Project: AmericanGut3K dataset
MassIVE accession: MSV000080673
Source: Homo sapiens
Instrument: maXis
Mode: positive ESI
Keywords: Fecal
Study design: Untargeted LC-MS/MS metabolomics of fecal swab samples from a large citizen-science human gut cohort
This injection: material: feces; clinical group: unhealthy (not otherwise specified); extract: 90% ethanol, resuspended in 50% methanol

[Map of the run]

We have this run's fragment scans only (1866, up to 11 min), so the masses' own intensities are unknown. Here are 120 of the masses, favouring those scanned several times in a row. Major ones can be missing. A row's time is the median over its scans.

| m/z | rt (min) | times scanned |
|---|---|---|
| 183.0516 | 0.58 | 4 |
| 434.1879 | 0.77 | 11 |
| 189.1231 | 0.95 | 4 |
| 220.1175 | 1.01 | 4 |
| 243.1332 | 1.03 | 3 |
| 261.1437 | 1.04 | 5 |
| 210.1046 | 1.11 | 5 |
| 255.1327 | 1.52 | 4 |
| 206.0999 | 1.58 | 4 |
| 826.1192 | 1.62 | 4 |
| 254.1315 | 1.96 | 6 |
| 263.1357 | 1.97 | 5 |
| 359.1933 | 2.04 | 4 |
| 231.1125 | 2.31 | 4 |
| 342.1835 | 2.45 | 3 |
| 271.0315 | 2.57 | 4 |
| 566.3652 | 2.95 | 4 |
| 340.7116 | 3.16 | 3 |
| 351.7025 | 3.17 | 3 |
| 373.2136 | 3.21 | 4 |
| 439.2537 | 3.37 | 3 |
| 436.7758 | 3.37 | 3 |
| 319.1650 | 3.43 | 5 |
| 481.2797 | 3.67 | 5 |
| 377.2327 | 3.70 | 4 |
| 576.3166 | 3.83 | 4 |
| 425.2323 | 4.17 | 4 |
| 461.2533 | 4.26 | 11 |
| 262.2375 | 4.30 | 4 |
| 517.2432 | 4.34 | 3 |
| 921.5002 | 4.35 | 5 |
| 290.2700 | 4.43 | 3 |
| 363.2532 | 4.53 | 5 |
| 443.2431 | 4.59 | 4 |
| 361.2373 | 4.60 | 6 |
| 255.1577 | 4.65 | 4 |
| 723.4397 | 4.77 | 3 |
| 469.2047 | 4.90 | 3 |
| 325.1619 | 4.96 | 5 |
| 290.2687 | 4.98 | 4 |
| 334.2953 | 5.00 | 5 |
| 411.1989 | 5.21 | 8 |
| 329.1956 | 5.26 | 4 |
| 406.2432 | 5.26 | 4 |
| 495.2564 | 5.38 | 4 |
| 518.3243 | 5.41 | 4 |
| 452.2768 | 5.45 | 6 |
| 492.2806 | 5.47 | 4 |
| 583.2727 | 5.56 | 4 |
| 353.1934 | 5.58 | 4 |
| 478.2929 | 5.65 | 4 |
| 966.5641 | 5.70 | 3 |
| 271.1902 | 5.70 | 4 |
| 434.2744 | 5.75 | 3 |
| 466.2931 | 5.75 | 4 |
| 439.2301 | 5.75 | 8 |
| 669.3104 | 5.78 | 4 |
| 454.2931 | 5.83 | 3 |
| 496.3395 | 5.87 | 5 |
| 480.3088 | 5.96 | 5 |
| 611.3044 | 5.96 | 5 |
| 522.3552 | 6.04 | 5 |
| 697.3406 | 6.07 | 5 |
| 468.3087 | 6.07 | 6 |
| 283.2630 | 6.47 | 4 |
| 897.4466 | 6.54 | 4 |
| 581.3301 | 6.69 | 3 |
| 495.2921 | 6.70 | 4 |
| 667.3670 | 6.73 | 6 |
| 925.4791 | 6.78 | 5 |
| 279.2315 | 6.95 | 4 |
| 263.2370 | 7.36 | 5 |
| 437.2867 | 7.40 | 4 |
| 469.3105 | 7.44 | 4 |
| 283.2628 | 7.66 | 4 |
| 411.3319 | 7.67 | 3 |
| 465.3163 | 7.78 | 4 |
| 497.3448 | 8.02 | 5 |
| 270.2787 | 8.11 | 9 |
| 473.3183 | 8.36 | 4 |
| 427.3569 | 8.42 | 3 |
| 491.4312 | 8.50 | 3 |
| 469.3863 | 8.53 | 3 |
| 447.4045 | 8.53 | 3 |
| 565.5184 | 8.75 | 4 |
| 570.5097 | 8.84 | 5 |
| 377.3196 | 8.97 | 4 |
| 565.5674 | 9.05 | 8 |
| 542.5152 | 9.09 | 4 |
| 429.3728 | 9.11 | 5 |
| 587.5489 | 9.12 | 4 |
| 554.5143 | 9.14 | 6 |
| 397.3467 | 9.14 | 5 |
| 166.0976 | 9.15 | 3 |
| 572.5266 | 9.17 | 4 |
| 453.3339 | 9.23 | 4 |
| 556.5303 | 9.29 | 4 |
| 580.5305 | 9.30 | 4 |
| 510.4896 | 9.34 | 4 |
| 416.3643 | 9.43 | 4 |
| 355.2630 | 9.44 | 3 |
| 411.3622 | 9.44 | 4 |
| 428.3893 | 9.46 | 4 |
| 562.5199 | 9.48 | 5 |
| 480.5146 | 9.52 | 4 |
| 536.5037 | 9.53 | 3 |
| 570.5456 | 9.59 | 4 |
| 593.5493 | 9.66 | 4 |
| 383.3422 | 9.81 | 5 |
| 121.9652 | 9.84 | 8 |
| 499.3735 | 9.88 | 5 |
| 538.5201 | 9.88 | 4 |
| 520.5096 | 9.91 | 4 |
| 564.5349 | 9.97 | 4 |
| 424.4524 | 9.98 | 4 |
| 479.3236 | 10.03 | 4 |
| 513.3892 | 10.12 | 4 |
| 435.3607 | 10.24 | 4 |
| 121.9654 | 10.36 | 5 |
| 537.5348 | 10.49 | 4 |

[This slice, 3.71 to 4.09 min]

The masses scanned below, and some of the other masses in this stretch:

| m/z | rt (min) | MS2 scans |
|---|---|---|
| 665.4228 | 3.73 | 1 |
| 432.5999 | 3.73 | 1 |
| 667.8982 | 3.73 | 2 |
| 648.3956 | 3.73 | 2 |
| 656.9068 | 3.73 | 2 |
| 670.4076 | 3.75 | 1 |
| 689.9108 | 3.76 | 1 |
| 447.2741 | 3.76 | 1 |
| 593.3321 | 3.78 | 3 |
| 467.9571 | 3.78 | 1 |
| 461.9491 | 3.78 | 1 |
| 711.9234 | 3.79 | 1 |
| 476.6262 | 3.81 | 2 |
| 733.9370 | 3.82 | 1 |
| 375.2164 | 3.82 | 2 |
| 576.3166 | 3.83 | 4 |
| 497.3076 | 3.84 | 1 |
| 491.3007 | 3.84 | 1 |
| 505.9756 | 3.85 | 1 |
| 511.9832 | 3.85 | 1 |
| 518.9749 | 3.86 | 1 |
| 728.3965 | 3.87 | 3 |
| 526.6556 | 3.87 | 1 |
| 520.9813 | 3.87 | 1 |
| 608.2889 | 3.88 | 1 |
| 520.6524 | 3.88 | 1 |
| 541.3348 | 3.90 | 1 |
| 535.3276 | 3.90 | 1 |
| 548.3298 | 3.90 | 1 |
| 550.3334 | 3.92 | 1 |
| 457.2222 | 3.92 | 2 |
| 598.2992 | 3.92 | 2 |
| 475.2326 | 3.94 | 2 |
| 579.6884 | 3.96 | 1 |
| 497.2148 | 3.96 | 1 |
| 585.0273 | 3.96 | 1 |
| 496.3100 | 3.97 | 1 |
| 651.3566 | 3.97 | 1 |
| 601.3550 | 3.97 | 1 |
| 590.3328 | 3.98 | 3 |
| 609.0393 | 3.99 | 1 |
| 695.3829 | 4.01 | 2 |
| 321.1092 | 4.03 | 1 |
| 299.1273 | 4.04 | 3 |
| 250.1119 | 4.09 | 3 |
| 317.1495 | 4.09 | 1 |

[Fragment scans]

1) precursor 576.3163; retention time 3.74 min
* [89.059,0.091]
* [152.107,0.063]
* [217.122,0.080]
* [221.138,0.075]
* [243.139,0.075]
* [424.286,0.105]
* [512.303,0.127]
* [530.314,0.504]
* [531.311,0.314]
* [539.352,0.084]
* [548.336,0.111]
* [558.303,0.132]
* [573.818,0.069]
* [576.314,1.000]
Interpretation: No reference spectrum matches. No confident formula. Mass differences fit H2O to 558.303. Small ions: 152.107 C9H14NO+, 89.059 C4H9O2+. Commonly read as 89.059 (polyethylene glycol unit), though other structures fit.

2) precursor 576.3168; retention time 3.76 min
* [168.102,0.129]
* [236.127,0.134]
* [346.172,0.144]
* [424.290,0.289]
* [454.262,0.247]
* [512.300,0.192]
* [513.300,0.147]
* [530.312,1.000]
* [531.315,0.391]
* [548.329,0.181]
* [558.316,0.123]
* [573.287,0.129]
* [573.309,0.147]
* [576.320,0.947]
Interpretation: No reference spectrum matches. No confident formula. Mass differences fit CH2O2 to 530.312, CH2O2 + H2O to 512.300.

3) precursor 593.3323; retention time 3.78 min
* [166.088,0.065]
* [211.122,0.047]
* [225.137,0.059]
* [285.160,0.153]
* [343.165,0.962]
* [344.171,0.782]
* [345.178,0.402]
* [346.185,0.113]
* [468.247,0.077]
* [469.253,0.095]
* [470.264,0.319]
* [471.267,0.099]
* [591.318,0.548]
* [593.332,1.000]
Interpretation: Likely formula C33H44N4O6 ([M+H]+, ion C33H45N4O6+). (p = 0.85).
Chance of each structure for C33H44N4O6 [M+H]+: CCC1=C(C)C(=O)NC1CC1=NC(=Cc2[nH]c(CC3NC(=O)C(CC)C3C)c(C)c2CCC(=O)O)C(CCC(=O)O)=C1C (in silico): 0.12 | CCC=C(C)C(Cc1[nH]c(C=C2N=C(CC3NC(=O)C(C)=C3CC)C(C)=C2CCC(=O)O)c(CCC(=O)O)c1C)NC=O: 0.04 | none of these: 0.84
Annotated peaks: 211.122 C14H15N2+ | 285.160 C17H21N2O2+ | 343.165 C19H23N2O4+ | 344.171 C19H24N2O4+• | 345.178 C19H25N2O4+ | 346.185 C14H26N4O6+• | 468.247 C26H34N3O5+ (loss of C7H11NO) | 470.264 C26H36N3O5+ (loss of C7H9NO) | 593.332 C33H45N4O6+ precursor

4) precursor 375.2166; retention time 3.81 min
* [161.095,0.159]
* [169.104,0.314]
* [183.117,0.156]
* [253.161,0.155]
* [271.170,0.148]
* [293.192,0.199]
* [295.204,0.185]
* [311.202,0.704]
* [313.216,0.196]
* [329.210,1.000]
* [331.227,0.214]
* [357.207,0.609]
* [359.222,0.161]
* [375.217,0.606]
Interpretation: The ion is C22H31O5+. This scan alone may not settle the call.

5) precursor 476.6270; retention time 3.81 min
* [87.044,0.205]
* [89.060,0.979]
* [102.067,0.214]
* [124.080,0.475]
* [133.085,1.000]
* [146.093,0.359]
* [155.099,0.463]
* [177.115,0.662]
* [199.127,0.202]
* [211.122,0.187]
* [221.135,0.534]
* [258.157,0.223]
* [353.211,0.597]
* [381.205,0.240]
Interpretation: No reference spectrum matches. No confident formula. Small ions: 89.060 C4H9O2+, 87.044 C4H7O2+. Commonly read as 89.060 (polyethylene glycol unit), though other structures fit.

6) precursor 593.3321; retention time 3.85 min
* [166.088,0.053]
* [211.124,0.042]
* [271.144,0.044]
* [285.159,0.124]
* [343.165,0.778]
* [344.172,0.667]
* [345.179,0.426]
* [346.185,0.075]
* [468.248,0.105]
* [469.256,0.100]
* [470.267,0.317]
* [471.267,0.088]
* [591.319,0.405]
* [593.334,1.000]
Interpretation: Likely formula C33H44N4O6 ([M+H]+, ion C33H45N4O6+). (p = 0.86). Class: Tetrapyrroles and derivatives.
Chance of each structure for C33H44N4O6 [M+H]+: CCC1=C(C)C(=O)NC1CC1=NC(=Cc2[nH]c(CC3NC(=O)C(CC)C3C)c(C)c2CCC(=O)O)C(CCC(=O)O)=C1C (in silico): 0.12 | CCC=C(C)C(Cc1[nH]c(C=C2N=C(CC3NC(=O)C(C)=C3CC)C(C)=C2CCC(=O)O)c(CCC(=O)O)c1C)NC=O: 0.04 | none of these: 0.84
Annotated peaks: 271.144 C16H19N2O2+ | 285.159 C17H21N2O2+ | 343.165 C19H23N2O4+ | 344.172 C19H24N2O4+• | 345.179 C19H25N2O4+ | 468.248 C26H34N3O5+ (loss of C7H11NO) | 469.256 C28H37O6+ (loss of C5H8N4) | 470.267 C31H36NO3+ (loss of C2H9N3O3) | 593.334 C33H45N4O6+ precursor

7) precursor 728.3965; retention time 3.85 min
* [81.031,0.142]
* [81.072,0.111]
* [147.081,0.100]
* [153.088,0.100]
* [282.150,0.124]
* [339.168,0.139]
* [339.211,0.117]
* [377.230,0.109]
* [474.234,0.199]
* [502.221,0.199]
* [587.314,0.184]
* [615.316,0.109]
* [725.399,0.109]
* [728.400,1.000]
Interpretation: Best ion formula, uncertain: C36H54N7O9+. This scan alone may not settle the call. (p = 0.81).
Chance of each structure for C36H53N7O9 [M+H]+: CC(C)CC1NC(=O)C(Cc2ccc(O)cc2)NC(=O)CNC(=O)C(CO)NC(=O)C2CCCN2C(=O)C2CCCN2C(=O)C(CC(C)C)NC1=O: 0.15 | Citrusin III, CC(C)CC1NC(=O)C2CCCN2C(=O)C(CO)NC(=O)CNC(=O)C(Cc2ccc(O)cc2)NC(=O)C2CCCN2C(=O)C(CC(C)C)NC1=O: 0.08 | none of these: 0.77
Annotated peaks: 81.031 C3H3N3+• | 147.081 C10H11O+ | 282.150 C7H20N7O5+ | 474.234 C23H32N5O6+ | 502.221 C27H34O9+• | 615.316 C35H43N4O6+ | 728.400 C36H54N7O9+ precursor

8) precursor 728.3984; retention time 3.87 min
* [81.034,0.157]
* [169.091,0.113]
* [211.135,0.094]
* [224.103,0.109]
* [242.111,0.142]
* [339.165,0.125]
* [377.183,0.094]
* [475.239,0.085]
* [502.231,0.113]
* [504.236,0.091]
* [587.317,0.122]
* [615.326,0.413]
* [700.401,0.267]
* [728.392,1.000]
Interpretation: Best ion formula, uncertain: C36H54N7O9+. This scan alone may not settle the call. (p = 0.80).
Chance of each structure for C36H53N7O9 [M+H]+: CC(C)CC1NC(=O)C(Cc2ccc(O)cc2)NC(=O)CNC(=O)C(CO)NC(=O)C2CCCN2C(=O)C2CCCN2C(=O)C(CC(C)C)NC1=O: 0.15 | Citrusin III, CC(C)CC1NC(=O)C2CCCN2C(=O)C(CO)NC(=O)CNC(=O)C(Cc2ccc(O)cc2)NC(=O)C2CCCN2C(=O)C(CC(C)C)NC1=O: 0.08 | none of these: 0.77
Annotated peaks: 81.034 C5H5O+ | 211.135 C15H17N+• | 224.103 C10H14N3O3+ | 475.239 C20H35N4O9+ | 504.236 C30H34NO6+ | 700.401 C35H54N7O8+ (loss of CO) | 728.392 C36H54N7O9+ precursor

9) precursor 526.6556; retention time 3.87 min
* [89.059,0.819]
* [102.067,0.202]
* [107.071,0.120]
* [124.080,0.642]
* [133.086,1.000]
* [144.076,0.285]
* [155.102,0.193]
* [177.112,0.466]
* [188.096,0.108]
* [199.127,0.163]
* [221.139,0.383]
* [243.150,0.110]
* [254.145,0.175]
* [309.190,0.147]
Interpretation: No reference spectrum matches. No confident formula. Small ions: 144.076 C5H10N3O2+, 133.086 C6H13O3+, 89.059 C4H9O2+. Commonly read as 133.086 (polyethylene glycol unit), 89.059 (polyethylene glycol unit), though other structures fit.

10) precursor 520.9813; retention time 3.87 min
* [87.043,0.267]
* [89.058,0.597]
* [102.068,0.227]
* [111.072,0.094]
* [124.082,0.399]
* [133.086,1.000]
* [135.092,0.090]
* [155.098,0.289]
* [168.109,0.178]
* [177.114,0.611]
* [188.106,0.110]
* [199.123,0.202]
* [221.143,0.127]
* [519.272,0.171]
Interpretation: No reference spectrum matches. No confident formula. Small ions: 135.092 C8H11N2+, 133.086 C6H13O3+. Commonly read as 133.086 (polyethylene glycol unit), though other structures fit.

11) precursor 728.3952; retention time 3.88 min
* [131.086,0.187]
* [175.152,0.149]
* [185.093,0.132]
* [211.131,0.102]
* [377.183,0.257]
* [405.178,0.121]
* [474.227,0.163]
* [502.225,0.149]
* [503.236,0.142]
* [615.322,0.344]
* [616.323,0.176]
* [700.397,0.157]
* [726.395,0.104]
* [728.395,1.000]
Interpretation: Best ion formula, uncertain: C36H54N7O9+. This scan alone may not settle the call. (p = 0.75).
Chance of each structure for C36H53N7O9 [M+H]+: CC(C)CC1NC(=O)C(Cc2ccc(O)cc2)NC(=O)CNC(=O)C(CO)NC(=O)C2CCCN2C(=O)C2CCCN2C(=O)C(CC(C)C)NC1=O: 0.11 | Citrusin III, CC(C)CC1NC(=O)C2CCCN2C(=O)C(CO)NC(=O)CNC(=O)C(Cc2ccc(O)cc2)NC(=O)C2CCCN2C(=O)C(CC(C)C)NC1=O: 0.04 | none of these: 0.85
Annotated peaks: 131.086 C10H11+ | 185.093 C11H11N3+• | 211.131 C8H15N6O+ | 502.225 C19H32N7O9+ | 615.322 C31H45N5O8+• | 728.395 C36H54N7O9+ precursor

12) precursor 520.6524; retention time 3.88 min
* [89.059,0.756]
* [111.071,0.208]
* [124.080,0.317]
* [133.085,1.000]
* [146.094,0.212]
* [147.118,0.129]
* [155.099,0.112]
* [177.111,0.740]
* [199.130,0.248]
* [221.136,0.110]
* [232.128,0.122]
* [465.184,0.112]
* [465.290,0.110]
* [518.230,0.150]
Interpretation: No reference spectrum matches. No confident formula. Small ions: 89.059 C4H9O2+. Commonly read as 89.059 (polyethylene glycol unit), though other structures fit.

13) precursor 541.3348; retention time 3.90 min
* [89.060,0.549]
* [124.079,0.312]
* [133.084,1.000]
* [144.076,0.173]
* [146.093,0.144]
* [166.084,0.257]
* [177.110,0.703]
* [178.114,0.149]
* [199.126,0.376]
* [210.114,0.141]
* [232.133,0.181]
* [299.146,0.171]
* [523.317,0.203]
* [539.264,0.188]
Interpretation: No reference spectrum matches. No confident formula. Small ions: 144.076 C5H10N3O2+, 89.060 C4H9O2+. Commonly read as 89.060 (polyethylene glycol unit), though other structures fit.

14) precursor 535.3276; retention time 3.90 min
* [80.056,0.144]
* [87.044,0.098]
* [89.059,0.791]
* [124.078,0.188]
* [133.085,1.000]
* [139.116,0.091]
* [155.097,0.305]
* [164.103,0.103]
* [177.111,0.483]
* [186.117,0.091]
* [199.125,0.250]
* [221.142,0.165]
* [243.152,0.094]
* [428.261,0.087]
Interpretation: Best ion formula, uncertain: C30H47O8+. This scan alone may not settle the call. (p = 0.82).
Annotated peaks: 87.044 C4H7O2+

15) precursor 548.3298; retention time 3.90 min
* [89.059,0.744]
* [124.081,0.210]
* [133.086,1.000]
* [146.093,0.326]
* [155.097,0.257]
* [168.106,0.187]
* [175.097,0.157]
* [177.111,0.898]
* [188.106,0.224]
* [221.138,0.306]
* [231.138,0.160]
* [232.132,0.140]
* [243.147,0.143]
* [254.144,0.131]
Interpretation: Best ion formula, uncertain: C23H50NO13+. This scan alone may not settle the call. (p = 0.66).
Annotated peaks: 89.059 C4H9O2+ | 133.086 C6H13O3+ | 177.111 C8H17O4+ | 188.106 C12H14NO+ | 221.138 C10H21O5+ | 231.138 C15H19O2+ | 232.132 C14H18NO2+

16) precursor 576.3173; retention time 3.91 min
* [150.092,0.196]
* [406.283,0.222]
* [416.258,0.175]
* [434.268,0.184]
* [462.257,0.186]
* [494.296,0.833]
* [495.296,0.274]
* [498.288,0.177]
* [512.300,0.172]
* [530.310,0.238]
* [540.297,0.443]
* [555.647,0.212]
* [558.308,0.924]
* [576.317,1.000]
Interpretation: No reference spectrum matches. No confident formula. Mass differences fit 2 H2O to 540.297, CH2O2 to 530.310, CH2O2 + H2O to 512.300. Small ions: 150.092 C9H12NO+.

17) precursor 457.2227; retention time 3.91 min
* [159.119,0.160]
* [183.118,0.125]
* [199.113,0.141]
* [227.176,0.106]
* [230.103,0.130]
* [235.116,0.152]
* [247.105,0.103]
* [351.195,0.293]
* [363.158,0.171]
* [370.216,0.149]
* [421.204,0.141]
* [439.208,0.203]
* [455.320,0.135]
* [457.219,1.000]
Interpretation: The ion is C26H33O7+. This scan alone may not settle the call.

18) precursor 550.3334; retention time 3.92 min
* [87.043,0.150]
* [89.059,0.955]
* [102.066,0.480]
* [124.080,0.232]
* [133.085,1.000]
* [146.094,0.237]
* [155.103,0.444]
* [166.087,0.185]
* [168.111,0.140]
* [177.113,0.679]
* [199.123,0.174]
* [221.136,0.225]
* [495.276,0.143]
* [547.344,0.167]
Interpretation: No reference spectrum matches. No confident formula. Small ions: 89.059 C4H9O2+, 87.043 C4H7O2+. Commonly read as 89.059 (polyethylene glycol unit), though other structures fit.

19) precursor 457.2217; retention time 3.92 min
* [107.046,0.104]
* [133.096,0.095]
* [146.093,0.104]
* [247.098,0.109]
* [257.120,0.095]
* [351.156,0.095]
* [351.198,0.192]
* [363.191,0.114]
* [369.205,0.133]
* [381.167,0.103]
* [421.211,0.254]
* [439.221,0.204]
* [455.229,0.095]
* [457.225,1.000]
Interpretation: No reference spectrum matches. No confident formula. Small ions: 133.096 C5H13N2O2+.

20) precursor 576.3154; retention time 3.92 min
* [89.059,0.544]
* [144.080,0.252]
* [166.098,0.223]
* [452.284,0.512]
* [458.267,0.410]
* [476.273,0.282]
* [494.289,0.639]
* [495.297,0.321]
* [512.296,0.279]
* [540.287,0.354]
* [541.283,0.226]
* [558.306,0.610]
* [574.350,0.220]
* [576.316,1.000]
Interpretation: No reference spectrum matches. No confident formula. Small ions: 144.080 C10H10N+, 89.059 C4H9O2+. Commonly read as 89.059 (polyethylene glycol unit), though other structures fit.

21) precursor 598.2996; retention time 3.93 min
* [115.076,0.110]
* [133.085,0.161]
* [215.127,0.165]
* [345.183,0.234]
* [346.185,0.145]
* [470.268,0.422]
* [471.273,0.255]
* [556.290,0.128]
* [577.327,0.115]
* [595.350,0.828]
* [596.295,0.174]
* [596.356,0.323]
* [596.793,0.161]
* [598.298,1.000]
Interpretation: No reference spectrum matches. No confident formula. Mass differences fit C2H2O to 556.290. Small ions: 115.076 C6H11O2+.

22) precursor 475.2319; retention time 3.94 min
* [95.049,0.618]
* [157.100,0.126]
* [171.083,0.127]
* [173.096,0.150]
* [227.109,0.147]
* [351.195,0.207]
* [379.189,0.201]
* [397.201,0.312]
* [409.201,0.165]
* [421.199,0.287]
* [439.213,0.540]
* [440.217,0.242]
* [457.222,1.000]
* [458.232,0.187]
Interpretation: Likely formula C26H34O8 ([M+H]+, ion C26H35O8+). (p = 0.72).
Annotated peaks: 95.049 C6H7O+ | 157.100 C12H13+ | 173.096 C12H13O+ | 351.195 C23H27O3+ (loss of C3H8O5) | 379.189 C24H27O4+ | 397.201 C24H29O5+ (loss of C2H6O3) | 409.201 C25H29O5+ | 421.199 C26H29O5+ (loss of 3 H2O) | 439.213 C26H31O6+ (loss of 2 H2O) | 457.222 C26H33O7+ (loss of H2O)

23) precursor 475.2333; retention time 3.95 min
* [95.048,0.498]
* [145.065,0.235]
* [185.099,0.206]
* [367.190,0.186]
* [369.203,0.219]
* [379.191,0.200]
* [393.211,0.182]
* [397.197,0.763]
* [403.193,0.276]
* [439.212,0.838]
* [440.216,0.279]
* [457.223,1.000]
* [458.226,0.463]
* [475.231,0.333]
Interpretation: The ion is C26H35O8+. This scan alone may not settle the call.

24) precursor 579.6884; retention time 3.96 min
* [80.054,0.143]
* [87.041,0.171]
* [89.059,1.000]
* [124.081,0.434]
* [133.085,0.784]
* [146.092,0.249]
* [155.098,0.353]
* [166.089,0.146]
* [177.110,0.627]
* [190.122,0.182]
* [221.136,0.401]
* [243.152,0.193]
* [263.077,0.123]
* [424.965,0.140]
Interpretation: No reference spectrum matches. No confident formula. Small ions: 89.059 C4H9O2+. Commonly read as 89.059 (polyethylene glycol unit), though other structures fit.

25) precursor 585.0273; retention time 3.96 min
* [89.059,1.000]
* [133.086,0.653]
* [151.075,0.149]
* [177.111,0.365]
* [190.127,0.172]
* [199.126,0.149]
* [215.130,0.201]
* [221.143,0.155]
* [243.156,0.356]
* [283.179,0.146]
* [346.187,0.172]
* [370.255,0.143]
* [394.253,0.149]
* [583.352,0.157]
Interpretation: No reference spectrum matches. No confident formula. Small ions: 133.086 C6H13O3+, 89.059 C4H9O2+. Commonly read as 133.086 (polyethylene glycol unit), 89.059 (polyethylene glycol unit), though other structures fit.

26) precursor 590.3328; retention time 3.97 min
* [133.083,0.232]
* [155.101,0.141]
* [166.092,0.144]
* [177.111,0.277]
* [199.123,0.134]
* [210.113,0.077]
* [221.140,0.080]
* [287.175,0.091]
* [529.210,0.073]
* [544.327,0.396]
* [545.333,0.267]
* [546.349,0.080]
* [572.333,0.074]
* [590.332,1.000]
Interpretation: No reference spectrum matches. No confident formula. Mass differences fit CH2O2 to 544.327.

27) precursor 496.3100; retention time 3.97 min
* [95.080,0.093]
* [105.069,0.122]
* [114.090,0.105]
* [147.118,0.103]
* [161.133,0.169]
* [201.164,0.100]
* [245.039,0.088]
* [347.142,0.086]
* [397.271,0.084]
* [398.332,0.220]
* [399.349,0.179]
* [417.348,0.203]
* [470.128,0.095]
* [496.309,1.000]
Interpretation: Best ion formula, uncertain: C27H46NO5S+. This scan alone may not settle the call.

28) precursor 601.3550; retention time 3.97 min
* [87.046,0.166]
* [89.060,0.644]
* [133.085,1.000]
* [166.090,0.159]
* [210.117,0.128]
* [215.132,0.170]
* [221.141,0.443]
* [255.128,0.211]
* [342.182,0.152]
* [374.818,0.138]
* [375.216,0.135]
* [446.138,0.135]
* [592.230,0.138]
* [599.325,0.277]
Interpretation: Best ion formula, uncertain: C38H49O6+. This scan alone may not settle the call. Some main peaks are unassigned, so the spectrum may be mixed.

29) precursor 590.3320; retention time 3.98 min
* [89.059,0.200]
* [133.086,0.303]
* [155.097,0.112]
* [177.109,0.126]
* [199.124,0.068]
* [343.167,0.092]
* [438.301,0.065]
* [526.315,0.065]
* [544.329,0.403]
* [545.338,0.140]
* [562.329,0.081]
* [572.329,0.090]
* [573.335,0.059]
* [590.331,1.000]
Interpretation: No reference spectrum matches. No confident formula. Mass differences fit CH2O2 + H2O to 526.315. Small ions: 133.086 C6H13O3+, 89.059 C4H9O2+. Commonly read as 133.086 (polyethylene glycol unit), 89.059 (polyethylene glycol unit), though other structures fit.

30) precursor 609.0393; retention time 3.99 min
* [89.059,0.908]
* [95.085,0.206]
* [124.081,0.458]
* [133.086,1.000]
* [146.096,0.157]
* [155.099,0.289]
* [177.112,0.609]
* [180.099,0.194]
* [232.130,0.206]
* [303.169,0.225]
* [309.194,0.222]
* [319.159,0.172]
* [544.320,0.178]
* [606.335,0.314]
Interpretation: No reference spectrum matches. No confident formula. Small ions: 146.096 C10H12N+, 95.085 C7H11+, 89.059 C4H9O2+. Commonly read as 89.059 (polyethylene glycol unit), though other structures fit.

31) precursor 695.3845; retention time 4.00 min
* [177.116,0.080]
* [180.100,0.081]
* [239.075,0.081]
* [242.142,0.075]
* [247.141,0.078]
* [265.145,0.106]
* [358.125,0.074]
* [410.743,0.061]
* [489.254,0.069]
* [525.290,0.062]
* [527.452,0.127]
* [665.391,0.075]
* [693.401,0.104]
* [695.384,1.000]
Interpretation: Best ion formula, uncertain: C31H60NaO15+. This ion alone may not settle the call.

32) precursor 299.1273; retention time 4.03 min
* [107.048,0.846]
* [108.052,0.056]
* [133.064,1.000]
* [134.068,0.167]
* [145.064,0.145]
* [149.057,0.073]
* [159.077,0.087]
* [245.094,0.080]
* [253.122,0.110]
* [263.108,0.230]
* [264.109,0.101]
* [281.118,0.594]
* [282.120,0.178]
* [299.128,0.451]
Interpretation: [M+H]+, C18H18O4, O=C1OCC(Cc2cccc(O)c2)C1Cc1cccc(O)c1, Enterolactone [level 2] Regioisomers cannot be ruled out by MS2.
Annotated peaks: 107.048 C7H7O+ (loss of C11H12O3) | 133.064 C9H9O+ (loss of C9H10O3) | 145.064 C10H9O+ (loss of C8H10O3) | 253.122 C17H17O2+ (loss of CH2O2) | 281.118 C18H17O3+ (loss of H2O) | 299.128 C18H19O4+ precursor

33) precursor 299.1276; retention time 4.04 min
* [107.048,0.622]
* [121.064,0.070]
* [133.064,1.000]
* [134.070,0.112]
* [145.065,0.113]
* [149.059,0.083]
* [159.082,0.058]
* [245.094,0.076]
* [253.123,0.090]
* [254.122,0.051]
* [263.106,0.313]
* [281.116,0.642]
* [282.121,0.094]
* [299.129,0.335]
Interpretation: Putatively Enterolactone (C18H18O4, [M+H]+): C(c1cccc(O)c1)C1C(=O)OCC1Cc1cccc(O)c1 A positional isomer or stereoisomer could give the same spectrum.
Annotated peaks: 107.048 C7H7O+ (loss of C11H12O3) | 121.064 C8H9O+ (loss of C10H10O3) | 133.064 C9H9O+ (loss of C9H10O3) | 145.065 C10H9O+ (loss of C8H10O3) | 149.059 C9H9O2+ (loss of C9H10O2) | 263.106 C18H15O2+ (loss of 2 H2O) | 281.116 C18H17O3+ (loss of H2O) | 299.129 C18H19O4+ precursor

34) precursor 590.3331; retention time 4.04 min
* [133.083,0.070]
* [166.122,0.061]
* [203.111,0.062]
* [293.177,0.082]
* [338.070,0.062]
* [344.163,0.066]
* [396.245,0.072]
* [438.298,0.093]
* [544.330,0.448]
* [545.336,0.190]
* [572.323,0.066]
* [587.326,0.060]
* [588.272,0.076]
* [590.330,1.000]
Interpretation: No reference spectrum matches. No confident formula. Mass differences fit H2O to 572.323. Small ions: 166.122 C10H16NO+.

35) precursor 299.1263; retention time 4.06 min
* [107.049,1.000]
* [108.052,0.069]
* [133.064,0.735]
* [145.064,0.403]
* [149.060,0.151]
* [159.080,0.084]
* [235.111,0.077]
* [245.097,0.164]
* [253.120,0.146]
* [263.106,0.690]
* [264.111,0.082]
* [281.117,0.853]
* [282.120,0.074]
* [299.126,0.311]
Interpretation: Tentative: Enterolactone (C18H18O4, [M+H]+), O=C1OCC(Cc2cccc(O)c2)C1Cc1cccc(O)c1, or a close isomer.
Annotated peaks: 107.049 C7H7O+ (loss of C11H12O3) | 133.064 C9H9O+ (loss of C9H10O3) | 145.064 C10H9O+ (loss of C8H10O3) | 159.080 C11H11O+ (loss of C7H8O3) | 235.111 C17H15O+ (loss of CH2O2 + H2O) | 245.097 C18H13O+ (loss of 3 H2O) | 263.106 C18H15O2+ (loss of 2 H2O) | 281.117 C18H17O3+ (loss of H2O) | 299.126 C18H19O4+ precursor

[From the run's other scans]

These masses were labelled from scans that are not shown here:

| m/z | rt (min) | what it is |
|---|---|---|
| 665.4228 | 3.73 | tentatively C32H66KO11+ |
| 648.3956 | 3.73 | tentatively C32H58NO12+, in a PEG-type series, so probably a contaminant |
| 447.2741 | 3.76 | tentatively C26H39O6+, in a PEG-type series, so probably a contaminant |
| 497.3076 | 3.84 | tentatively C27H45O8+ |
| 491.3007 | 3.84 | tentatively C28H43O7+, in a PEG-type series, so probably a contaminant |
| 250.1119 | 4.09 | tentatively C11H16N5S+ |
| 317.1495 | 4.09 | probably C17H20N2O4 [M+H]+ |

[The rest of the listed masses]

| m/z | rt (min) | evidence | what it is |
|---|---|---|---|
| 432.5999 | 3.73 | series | probably a PEG-type polymer or detergent, one of a series 44.026 Da apart in neutral mass |
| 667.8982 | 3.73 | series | probably a PEG-type polymer or detergent, one of a series 44.026 Da apart in neutral mass |
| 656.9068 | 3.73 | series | probably a PEG-type polymer or detergent, one of a series 44.026 Da apart in neutral mass |
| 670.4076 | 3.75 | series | probably a PEG-type polymer or detergent, one of a series 44.026 Da apart in neutral mass |
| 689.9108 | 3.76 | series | probably a PEG-type polymer or detergent, one of a series 44.026 Da apart in neutral mass |
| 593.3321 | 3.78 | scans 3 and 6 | probably C33H44N4O6 [M+H]+ |
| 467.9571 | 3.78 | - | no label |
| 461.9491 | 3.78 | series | probably a PEG-type polymer or detergent, one of a series 44.026 Da apart in neutral mass |
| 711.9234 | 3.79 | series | probably a PEG-type polymer or detergent, one of a series 44.026 Da apart in neutral mass |
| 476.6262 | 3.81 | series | probably a PEG-type polymer or detergent, one of a series 44.026 Da apart in neutral mass |
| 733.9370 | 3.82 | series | probably a PEG-type polymer or detergent, one of a series 44.026 Da apart in neutral mass |
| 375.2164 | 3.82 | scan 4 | probably C22H31O5+ |
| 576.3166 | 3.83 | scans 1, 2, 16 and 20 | no label |
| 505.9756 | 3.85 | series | probably a PEG-type polymer or detergent, one of a series 44.026 Da apart in neutral mass |
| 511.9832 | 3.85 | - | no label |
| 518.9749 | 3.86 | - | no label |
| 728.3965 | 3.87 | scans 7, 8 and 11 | tentatively C36H54N7O9+ |
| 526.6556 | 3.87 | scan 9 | no label |
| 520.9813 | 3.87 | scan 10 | no label |
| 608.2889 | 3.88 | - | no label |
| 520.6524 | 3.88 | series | probably a PEG-type polymer or detergent, one of a series 44.026 Da apart in neutral mass |
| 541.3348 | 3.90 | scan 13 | no label |
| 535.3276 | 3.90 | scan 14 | tentatively C30H47O8+, in a PEG-type series, so probably a contaminant |
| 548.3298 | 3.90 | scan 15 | tentatively C23H50NO13+ |
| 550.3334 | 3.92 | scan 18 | no label |
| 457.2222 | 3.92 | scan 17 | probably C26H33O7+ |
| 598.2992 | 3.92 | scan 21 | no label |
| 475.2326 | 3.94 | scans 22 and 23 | probably C26H34O8 [M+H]+ |
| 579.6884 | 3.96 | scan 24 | no label |
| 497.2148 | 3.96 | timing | probably [M+Na]+ of the molecule that gives 475.2326 (C26H34O8) |
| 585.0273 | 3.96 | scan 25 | no label |
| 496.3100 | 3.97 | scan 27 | tentatively C27H46NO5S+ |
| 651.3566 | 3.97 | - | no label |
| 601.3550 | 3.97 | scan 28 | tentatively C38H49O6+ (the spectrum may be mixed) |
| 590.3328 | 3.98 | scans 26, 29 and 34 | no label |
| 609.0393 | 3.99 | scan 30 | no label |
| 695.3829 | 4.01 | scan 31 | tentatively C31H60NaO15+ |
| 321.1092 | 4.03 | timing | probably [M+Na]+ of the molecule that gives 299.1273 (putatively Enterolactone) |
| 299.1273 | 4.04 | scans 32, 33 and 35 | putatively Enterolactone, C18H18O4 [M+H]+ |

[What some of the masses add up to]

- At 3.94 min, 2 masses probably come from one molecule, C26H34O8: 475.2326 [M+H]+ and 497.2148 [M+Na]+.
- At 4.04 min, 2 masses probably come from one molecule, putatively Enterolactone (C18H18O4): 299.1273 [M+H]+ and 321.1092 [M+Na]+.